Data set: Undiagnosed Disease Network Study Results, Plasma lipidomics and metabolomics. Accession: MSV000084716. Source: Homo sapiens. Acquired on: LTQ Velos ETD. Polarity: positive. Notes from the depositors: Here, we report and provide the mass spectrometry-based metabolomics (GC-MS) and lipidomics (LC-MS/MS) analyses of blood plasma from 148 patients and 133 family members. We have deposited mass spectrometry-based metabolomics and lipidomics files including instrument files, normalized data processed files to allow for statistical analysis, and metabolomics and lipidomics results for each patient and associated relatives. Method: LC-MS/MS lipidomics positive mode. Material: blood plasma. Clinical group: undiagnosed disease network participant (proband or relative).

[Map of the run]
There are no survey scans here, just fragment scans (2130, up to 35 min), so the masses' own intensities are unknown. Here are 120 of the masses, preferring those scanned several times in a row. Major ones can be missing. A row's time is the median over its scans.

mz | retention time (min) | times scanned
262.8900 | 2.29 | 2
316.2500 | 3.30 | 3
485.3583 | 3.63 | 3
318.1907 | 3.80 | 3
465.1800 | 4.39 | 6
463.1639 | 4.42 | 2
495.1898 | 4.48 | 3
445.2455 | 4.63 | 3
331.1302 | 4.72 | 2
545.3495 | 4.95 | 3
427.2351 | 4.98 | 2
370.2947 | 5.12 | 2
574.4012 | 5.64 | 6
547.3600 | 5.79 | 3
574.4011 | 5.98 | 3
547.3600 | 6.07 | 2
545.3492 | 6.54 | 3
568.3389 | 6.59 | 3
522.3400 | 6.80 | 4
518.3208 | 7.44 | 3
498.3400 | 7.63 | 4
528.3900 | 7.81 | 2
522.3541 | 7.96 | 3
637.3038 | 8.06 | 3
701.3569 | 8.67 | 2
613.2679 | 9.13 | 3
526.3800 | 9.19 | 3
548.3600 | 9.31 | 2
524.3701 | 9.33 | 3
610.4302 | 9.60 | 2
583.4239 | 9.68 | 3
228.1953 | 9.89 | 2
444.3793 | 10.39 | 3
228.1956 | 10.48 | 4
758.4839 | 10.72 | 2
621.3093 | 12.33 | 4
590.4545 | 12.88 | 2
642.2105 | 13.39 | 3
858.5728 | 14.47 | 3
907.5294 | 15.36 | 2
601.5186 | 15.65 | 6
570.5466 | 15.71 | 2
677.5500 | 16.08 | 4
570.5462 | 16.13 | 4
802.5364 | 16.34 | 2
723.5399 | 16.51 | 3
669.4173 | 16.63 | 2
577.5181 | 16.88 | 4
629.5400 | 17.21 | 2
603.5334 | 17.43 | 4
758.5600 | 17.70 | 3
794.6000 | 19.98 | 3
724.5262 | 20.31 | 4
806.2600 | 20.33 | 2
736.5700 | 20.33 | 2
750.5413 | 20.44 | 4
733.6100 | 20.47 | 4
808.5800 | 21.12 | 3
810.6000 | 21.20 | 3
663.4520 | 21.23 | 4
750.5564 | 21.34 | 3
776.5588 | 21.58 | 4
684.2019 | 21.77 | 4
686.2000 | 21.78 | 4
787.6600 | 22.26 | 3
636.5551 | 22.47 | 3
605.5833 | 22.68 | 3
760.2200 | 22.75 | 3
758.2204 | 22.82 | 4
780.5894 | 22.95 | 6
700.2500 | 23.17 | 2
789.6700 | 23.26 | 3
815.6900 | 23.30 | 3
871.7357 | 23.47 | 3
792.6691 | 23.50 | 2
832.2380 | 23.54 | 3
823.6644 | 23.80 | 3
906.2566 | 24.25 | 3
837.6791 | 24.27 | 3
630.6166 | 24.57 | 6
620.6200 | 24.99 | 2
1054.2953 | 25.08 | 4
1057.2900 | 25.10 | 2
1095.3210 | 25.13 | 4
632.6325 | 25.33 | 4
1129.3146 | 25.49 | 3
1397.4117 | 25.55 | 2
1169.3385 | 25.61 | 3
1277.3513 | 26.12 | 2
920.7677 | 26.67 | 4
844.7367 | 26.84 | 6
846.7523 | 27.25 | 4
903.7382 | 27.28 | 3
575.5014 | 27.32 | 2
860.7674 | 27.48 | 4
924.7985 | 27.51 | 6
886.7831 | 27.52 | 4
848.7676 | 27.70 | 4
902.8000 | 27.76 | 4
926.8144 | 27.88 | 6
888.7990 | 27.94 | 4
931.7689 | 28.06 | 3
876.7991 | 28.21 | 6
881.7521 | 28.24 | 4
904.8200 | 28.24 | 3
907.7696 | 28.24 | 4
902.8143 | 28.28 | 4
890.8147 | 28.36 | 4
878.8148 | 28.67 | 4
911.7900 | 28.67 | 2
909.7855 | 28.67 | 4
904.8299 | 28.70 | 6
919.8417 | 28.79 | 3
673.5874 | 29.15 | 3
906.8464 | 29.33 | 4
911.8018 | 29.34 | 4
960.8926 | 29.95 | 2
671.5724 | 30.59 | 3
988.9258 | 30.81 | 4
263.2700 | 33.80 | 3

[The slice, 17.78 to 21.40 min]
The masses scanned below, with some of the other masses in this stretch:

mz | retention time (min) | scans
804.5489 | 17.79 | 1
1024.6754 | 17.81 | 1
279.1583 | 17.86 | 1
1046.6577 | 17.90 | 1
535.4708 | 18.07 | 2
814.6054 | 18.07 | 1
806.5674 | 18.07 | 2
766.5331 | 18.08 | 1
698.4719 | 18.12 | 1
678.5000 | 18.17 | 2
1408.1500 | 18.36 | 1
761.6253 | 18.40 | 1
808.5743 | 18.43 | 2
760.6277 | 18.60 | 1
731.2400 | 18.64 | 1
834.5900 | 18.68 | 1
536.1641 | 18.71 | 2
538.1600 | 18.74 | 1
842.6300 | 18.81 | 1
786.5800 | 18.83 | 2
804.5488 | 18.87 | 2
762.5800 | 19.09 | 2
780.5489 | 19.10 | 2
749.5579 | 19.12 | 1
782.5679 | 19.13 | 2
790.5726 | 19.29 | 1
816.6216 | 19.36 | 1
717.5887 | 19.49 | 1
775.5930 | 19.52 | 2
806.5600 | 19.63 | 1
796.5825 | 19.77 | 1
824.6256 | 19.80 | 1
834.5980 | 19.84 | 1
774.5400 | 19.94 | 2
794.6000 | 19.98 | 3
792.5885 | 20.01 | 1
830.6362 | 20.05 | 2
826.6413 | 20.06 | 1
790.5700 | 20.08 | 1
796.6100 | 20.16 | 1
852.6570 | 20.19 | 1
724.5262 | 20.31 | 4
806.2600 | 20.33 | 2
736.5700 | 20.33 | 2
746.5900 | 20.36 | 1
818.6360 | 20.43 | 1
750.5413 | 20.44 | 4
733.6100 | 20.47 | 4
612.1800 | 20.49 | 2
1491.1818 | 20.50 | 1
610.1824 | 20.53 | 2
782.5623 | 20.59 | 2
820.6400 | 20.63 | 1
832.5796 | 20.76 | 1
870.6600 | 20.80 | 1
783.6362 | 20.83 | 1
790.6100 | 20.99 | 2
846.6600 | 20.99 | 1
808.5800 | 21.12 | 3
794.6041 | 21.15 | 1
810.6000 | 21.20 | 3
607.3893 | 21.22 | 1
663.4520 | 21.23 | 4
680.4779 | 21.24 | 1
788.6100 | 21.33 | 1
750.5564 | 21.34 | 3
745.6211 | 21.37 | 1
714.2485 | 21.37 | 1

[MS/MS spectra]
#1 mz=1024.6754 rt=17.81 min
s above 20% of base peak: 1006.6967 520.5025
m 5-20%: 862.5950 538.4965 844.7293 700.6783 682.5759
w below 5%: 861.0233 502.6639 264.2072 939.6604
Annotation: Best ion formula, uncertain: C52H98NO18+. Some main peaks are unassigned, so the spectrum may be mixed.

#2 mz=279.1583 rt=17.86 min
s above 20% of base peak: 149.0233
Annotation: C16H23O4+; most likely C16H22O4 as [M+H]+. No structure assigned. Class: Benzene and substituted derivatives.
Ranked candidates for C16H22O4 [M+H]+:
  Dibutyl phthalate, CCCCOC(=O)c1ccccc1C(=O)OCCCC 0.27
  Diisobutyl phthalate, CC(C)COC(=O)c1ccccc1C(=O)OCC(C)C 0.07
  Octyl hydrogen phthalate, CCCCCCCCOC(=O)c1ccccc1C(=O)O 0.07
  other 0.59
Fragment ions:
  m/z 149.0233 C8H5O3+ (C8H18O lost)

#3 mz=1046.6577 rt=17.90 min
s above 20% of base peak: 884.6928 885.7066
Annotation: C52H97NNaO18+; most likely C52H97NO18 as [M+Na]+. No structure assigned. A better scan would help confirm this.
Ranked candidates for C52H97NO18 [M+Na]+:
  CCCCCCCCCCCCCC=CC(O)C(COC1OC(CO)C(OC2OC(CO)C(OC3OC(CO)C(O)C(O)C3O)C(O)C2O)C(O)C1O)NC(=O)CCCCCCCCCCCCCCC 0.08
  iGb3Cer d18:1/16:0, CCCCCCCCCCCCCC=CC(O)C(COC1OC(CO)C(OC2OC(CO)C(O)C(OC3OC(CO)C(O)C(O)C3O)C2O)C(O)C1O)NC(=O)CCCCCCCCCCCCCCC 0.05
  other 0.87

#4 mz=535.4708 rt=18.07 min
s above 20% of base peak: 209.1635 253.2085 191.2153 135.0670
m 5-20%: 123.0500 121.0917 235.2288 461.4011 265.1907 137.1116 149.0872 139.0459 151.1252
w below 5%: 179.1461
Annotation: The ion is C34H63O4+. A better scan would help confirm this. Some main peaks are unassigned, so the spectrum may be mixed.

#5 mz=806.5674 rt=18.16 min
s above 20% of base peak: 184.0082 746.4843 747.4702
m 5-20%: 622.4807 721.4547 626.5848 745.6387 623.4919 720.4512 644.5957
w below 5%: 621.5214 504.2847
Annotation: The ion is C46H81NO8P+. A better scan would help confirm this.

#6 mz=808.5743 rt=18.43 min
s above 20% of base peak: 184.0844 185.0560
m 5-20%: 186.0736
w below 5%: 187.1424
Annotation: Best ion formula, uncertain: C46H81NO8P+. The selected precursor is its M+2 isotope peak.

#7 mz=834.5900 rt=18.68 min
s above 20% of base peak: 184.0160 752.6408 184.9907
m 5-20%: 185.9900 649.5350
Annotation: Best ion formula, uncertain: C48H83NO8P+. The selected precursor is its M+2 isotope peak.

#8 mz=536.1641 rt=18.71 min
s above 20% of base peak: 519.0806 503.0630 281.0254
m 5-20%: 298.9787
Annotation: Reads as siloxane background ion. A better scan would help confirm this.

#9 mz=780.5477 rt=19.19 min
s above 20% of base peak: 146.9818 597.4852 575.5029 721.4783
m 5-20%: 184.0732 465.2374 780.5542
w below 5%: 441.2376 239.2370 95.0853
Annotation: C42H80NNaO8P+; most likely C42H80NO8P as [M+Na]+. No structure assigned. Class: Glycerophospholipids.
Fragment ions:
  m/z 146.9818 C2H5NaO4P+
  m/z 465.2374 C23H39NaO6P+
  m/z 721.4783 C39H71NaO8P+ (C3H9N lost)
  m/z 780.5542 C42H80NNaO8P+ (precursor)

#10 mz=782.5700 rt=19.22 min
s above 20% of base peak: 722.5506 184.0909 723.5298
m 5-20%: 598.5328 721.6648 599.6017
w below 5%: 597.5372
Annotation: A weak lead: PC 36:4, C44H80NO8P, [M+H]+. A better scan would help confirm this.
Fragment ions:
  m/z 722.5506 C42H77NO6P+ (C2H4O2 lost)
  m/z 723.5298 C42H76O7P+ (C2H5NO lost)

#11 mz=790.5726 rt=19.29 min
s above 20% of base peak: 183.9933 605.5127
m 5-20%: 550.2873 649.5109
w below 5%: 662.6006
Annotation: Best ion formula, uncertain: C46H81NO7P+. A better scan would help confirm this.

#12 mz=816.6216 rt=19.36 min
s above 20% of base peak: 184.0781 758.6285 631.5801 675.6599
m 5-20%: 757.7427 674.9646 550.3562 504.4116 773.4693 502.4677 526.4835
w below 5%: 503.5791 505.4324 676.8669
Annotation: Best ion formula, uncertain: C44H87N3O8P+. Another ion of the same compound would help confirm this.

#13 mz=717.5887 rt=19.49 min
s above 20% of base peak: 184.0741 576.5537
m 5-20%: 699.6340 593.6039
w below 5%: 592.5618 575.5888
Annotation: Lipid: SM 35:1;O2 (C40H81N2O6P, [M+H]+).
Fragment ions:
  m/z 184.0741 C5H15NO4P+

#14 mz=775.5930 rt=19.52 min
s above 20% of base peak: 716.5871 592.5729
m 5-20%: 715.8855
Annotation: Best ion formula, uncertain: C42H84N2O8P+. A better scan would help confirm this.

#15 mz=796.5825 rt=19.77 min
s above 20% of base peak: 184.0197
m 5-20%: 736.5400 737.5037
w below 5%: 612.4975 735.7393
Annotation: Best ion formula, uncertain: C45H83NO8P+. A better scan would help confirm this.

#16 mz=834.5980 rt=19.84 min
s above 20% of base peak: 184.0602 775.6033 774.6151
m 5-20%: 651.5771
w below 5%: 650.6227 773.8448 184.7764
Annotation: C48H85NO8P+; most likely C48H84NO8P as [M+H]+. No structure assigned. A better scan would help confirm this.
Fragment ions:
  m/z 184.0602 C8H10NO4+
  m/z 650.6227 C45H80NO+ (C3H5O7P lost)

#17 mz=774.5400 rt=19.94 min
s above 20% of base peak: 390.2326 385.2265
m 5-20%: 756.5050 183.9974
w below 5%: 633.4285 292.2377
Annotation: Best ion formula, uncertain: C45H77NO7P+. Class: Glycerophospholipids. A better scan would help confirm this.
Fragment ions:
  m/z 633.4285 C37H62O6P+ (C8H15NO lost)
  m/z 756.5050 C45H73O7P+•

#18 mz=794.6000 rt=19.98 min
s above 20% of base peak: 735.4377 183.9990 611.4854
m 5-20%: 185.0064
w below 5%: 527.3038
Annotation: Best ion formula, uncertain: C46H85NO7P+. A better scan would help confirm this. Some main peaks are unassigned, so the spectrum may be mixed.

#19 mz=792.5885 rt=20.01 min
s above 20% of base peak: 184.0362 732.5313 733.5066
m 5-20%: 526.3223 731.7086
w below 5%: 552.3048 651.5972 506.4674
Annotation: Best ion formula, uncertain: C46H83NO7P+.
Fragment ions:
  m/z 184.0362 C4H11NO5P+
  m/z 732.5313 C43H75NO6P+ (C3H8O lost)

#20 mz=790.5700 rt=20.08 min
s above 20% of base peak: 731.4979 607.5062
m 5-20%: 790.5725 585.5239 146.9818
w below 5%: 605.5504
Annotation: C44H82NNaO7P+; most likely C44H82NO7P as [M+Na]+. No structure assigned. Class: Glycerophospholipids.
Fragment ions:
  m/z 146.9818 C2H5NaO4P+
  m/z 731.4979 C41H73NaO7P+ (C3H9N lost)
  m/z 790.5725 C44H82NNaO7P+ (precursor)

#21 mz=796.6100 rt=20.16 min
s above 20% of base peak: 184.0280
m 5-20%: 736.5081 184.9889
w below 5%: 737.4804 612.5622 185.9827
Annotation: Best ion formula, uncertain: C46H85NO7P+. The selected precursor is its M+2 isotope peak.

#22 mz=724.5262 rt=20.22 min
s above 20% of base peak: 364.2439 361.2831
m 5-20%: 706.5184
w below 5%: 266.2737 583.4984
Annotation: Best ion formula, uncertain: C41H75NO7P+. A better scan would help confirm this.

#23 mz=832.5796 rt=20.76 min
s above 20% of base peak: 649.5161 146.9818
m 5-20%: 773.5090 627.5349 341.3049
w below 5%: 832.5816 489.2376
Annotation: A weak lead: PC 38:4, C46H84NO8P, [M+Na]+.
Fragment ions:
  m/z 146.9818 C2H5NaO4P+
  m/z 341.3049 C21H41O3+
  m/z 489.2376 C25H39NaO6P+
  m/z 627.5349 C41H71O4+
  m/z 773.5090 C43H75NaO8P+ (C3H9N lost)
  m/z 832.5816 C46H84NNaO8P+ (precursor)

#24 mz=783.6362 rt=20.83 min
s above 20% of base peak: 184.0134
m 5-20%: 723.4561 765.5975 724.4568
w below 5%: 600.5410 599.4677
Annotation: Probably SM 40:3;O2, C45H87N2O6P, as [M+H]+. A better scan would help confirm this.

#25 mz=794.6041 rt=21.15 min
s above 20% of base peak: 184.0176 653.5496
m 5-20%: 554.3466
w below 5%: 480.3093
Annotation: Best ion formula, uncertain: C46H85NO7P+. A better scan would help confirm this.

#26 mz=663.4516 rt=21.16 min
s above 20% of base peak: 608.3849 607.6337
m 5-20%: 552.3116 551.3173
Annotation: The ion is C42H64O4P+. A better scan would help confirm this. Some main peaks are unassigned, so the spectrum may be mixed.

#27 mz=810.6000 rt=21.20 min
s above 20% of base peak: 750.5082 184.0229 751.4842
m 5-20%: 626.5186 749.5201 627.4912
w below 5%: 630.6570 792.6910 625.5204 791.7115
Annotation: Best ion formula, uncertain: C46H85NO8P+. Some main peaks are unassigned, so the spectrum may be mixed.

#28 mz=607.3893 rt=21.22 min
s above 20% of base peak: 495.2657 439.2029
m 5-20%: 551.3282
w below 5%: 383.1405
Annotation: C38H56O4P+; most likely C38H55O4P as [M+H]+. No structure assigned. Class: Organic phosphoric acids and derivatives.
Ranked candidates for C38H55O4P [M+H]+:
  CC(C)(C)c1ccc(OP(=O)(Oc2ccc(C(C)(C)C)cc2C(C)(C)C)Oc2ccc(C(C)(C)C)cc2C(C)(C)C)cc1 (in silico) 0.16
  (2-tert-butylphenyl) bis(2,4-ditert-butylphenyl) phosphate, CC(C)(C)c1ccc(OP(=O)(Oc2ccccc2C(C)(C)C)Oc2ccc(C(C)(C)C)cc2C(C)(C)C)c(C(C)(C)C)c1 0.04
  other 0.80
Fragment ions:
  m/z 439.2029 C26H32O4P+ (C12H24 lost)
  m/z 495.2657 C30H40O4P+ (C8H16 lost)
  m/z 551.3282 C34H48O4P+ (C4H8 lost)

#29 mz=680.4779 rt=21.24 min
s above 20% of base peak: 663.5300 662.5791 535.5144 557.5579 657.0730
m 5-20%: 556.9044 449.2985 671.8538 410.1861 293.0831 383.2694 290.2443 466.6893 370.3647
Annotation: Best ion formula, uncertain: C42H67NO4P+. Another ion of the same compound would help confirm this. Some main peaks are unassigned, so the spectrum may be mixed.

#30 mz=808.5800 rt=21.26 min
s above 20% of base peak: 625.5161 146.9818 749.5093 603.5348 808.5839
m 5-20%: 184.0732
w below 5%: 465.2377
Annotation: Best ion formula, uncertain: C44H84NNaO8P+. Class: Glycerophospholipids.
Fragment ions:
  m/z 146.9818 C2H5NaO4P+
  m/z 749.5093 C41H75NaO8P+ (C3H9N lost)
  m/z 808.5839 C44H84NNaO8P+ (precursor)

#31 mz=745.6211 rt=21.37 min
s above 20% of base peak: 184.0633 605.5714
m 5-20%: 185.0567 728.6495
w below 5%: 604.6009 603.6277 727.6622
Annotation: Best ion formula, uncertain: C42H86N2O6P+.

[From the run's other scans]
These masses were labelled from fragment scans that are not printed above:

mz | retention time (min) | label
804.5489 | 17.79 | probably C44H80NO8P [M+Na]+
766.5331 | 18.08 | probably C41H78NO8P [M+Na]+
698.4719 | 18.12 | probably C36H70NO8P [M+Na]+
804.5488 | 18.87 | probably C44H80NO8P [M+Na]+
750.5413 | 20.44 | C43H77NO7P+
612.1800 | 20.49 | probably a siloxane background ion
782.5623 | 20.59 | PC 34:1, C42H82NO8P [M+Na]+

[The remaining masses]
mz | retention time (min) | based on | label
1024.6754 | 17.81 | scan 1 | tentatively C52H98NO18+ (the spectrum may be mixed)
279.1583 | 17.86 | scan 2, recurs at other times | probably C16H22O4 [M+H]+ (perhaps background, or a peak's tail)
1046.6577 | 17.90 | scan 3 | probably C52H97NO18 [M+Na]+
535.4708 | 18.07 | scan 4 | probably C34H63O4+ (the spectrum may be mixed)
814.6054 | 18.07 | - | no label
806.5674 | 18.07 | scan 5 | probably C46H81NO8P+
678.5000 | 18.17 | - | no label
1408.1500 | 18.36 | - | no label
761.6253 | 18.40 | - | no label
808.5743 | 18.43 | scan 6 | perhaps an isotope peak of C46H81NO8P+
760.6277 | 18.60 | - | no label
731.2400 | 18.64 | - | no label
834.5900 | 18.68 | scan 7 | perhaps an isotope peak of C48H83NO8P+
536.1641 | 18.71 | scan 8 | probably a siloxane background ion
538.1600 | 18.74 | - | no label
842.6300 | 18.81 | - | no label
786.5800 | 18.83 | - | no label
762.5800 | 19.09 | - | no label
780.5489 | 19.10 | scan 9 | probably C42H80NO8P [M+Na]+
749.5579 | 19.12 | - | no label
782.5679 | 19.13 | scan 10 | tentatively PC 36:4, C44H80NO8P [M+H]+
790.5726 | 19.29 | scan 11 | tentatively C46H81NO7P+
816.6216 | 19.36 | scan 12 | tentatively C44H87N3O8P+
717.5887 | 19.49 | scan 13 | SM 35:1;O2, C40H81N2O6P [M+H]+
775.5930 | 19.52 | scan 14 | tentatively C42H84N2O8P+
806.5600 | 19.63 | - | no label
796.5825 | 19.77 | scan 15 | tentatively C45H83NO8P+
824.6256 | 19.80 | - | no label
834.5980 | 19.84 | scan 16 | probably C48H84NO8P [M+H]+
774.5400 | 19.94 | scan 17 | tentatively C45H77NO7P+
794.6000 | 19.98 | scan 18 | tentatively C46H85NO7P+ (the spectrum may be mixed)
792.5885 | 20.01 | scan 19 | tentatively C46H83NO7P+
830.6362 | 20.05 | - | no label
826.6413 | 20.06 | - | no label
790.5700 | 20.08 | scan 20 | probably C44H82NO7P [M+Na]+
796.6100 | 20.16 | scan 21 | perhaps an isotope peak of C46H85NO7P+
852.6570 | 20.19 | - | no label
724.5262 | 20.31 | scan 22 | tentatively C41H75NO7P+
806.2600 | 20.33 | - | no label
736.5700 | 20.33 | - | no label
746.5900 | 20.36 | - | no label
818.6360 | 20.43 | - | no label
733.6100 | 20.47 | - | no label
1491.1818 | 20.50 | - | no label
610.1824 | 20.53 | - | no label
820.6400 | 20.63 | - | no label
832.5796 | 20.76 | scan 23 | tentatively PC 38:4, C46H84NO8P [M+Na]+
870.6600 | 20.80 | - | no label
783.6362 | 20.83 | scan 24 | likely SM 40:3;O2, C45H87N2O6P [M+H]+
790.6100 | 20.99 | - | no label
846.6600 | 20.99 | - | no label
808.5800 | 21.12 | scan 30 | tentatively C44H84NNaO8P+
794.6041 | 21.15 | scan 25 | tentatively C46H85NO7P+
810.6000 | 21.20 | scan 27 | tentatively C46H85NO8P+ (the spectrum may be mixed)
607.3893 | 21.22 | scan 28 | probably C38H55O4P [M+H]+
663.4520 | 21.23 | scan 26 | probably C42H64O4P+ (the spectrum may be mixed)
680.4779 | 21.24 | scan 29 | tentatively C42H67NO4P+ (the spectrum may be mixed)
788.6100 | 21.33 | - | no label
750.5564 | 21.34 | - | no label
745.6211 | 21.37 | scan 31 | tentatively C42H86N2O6P+
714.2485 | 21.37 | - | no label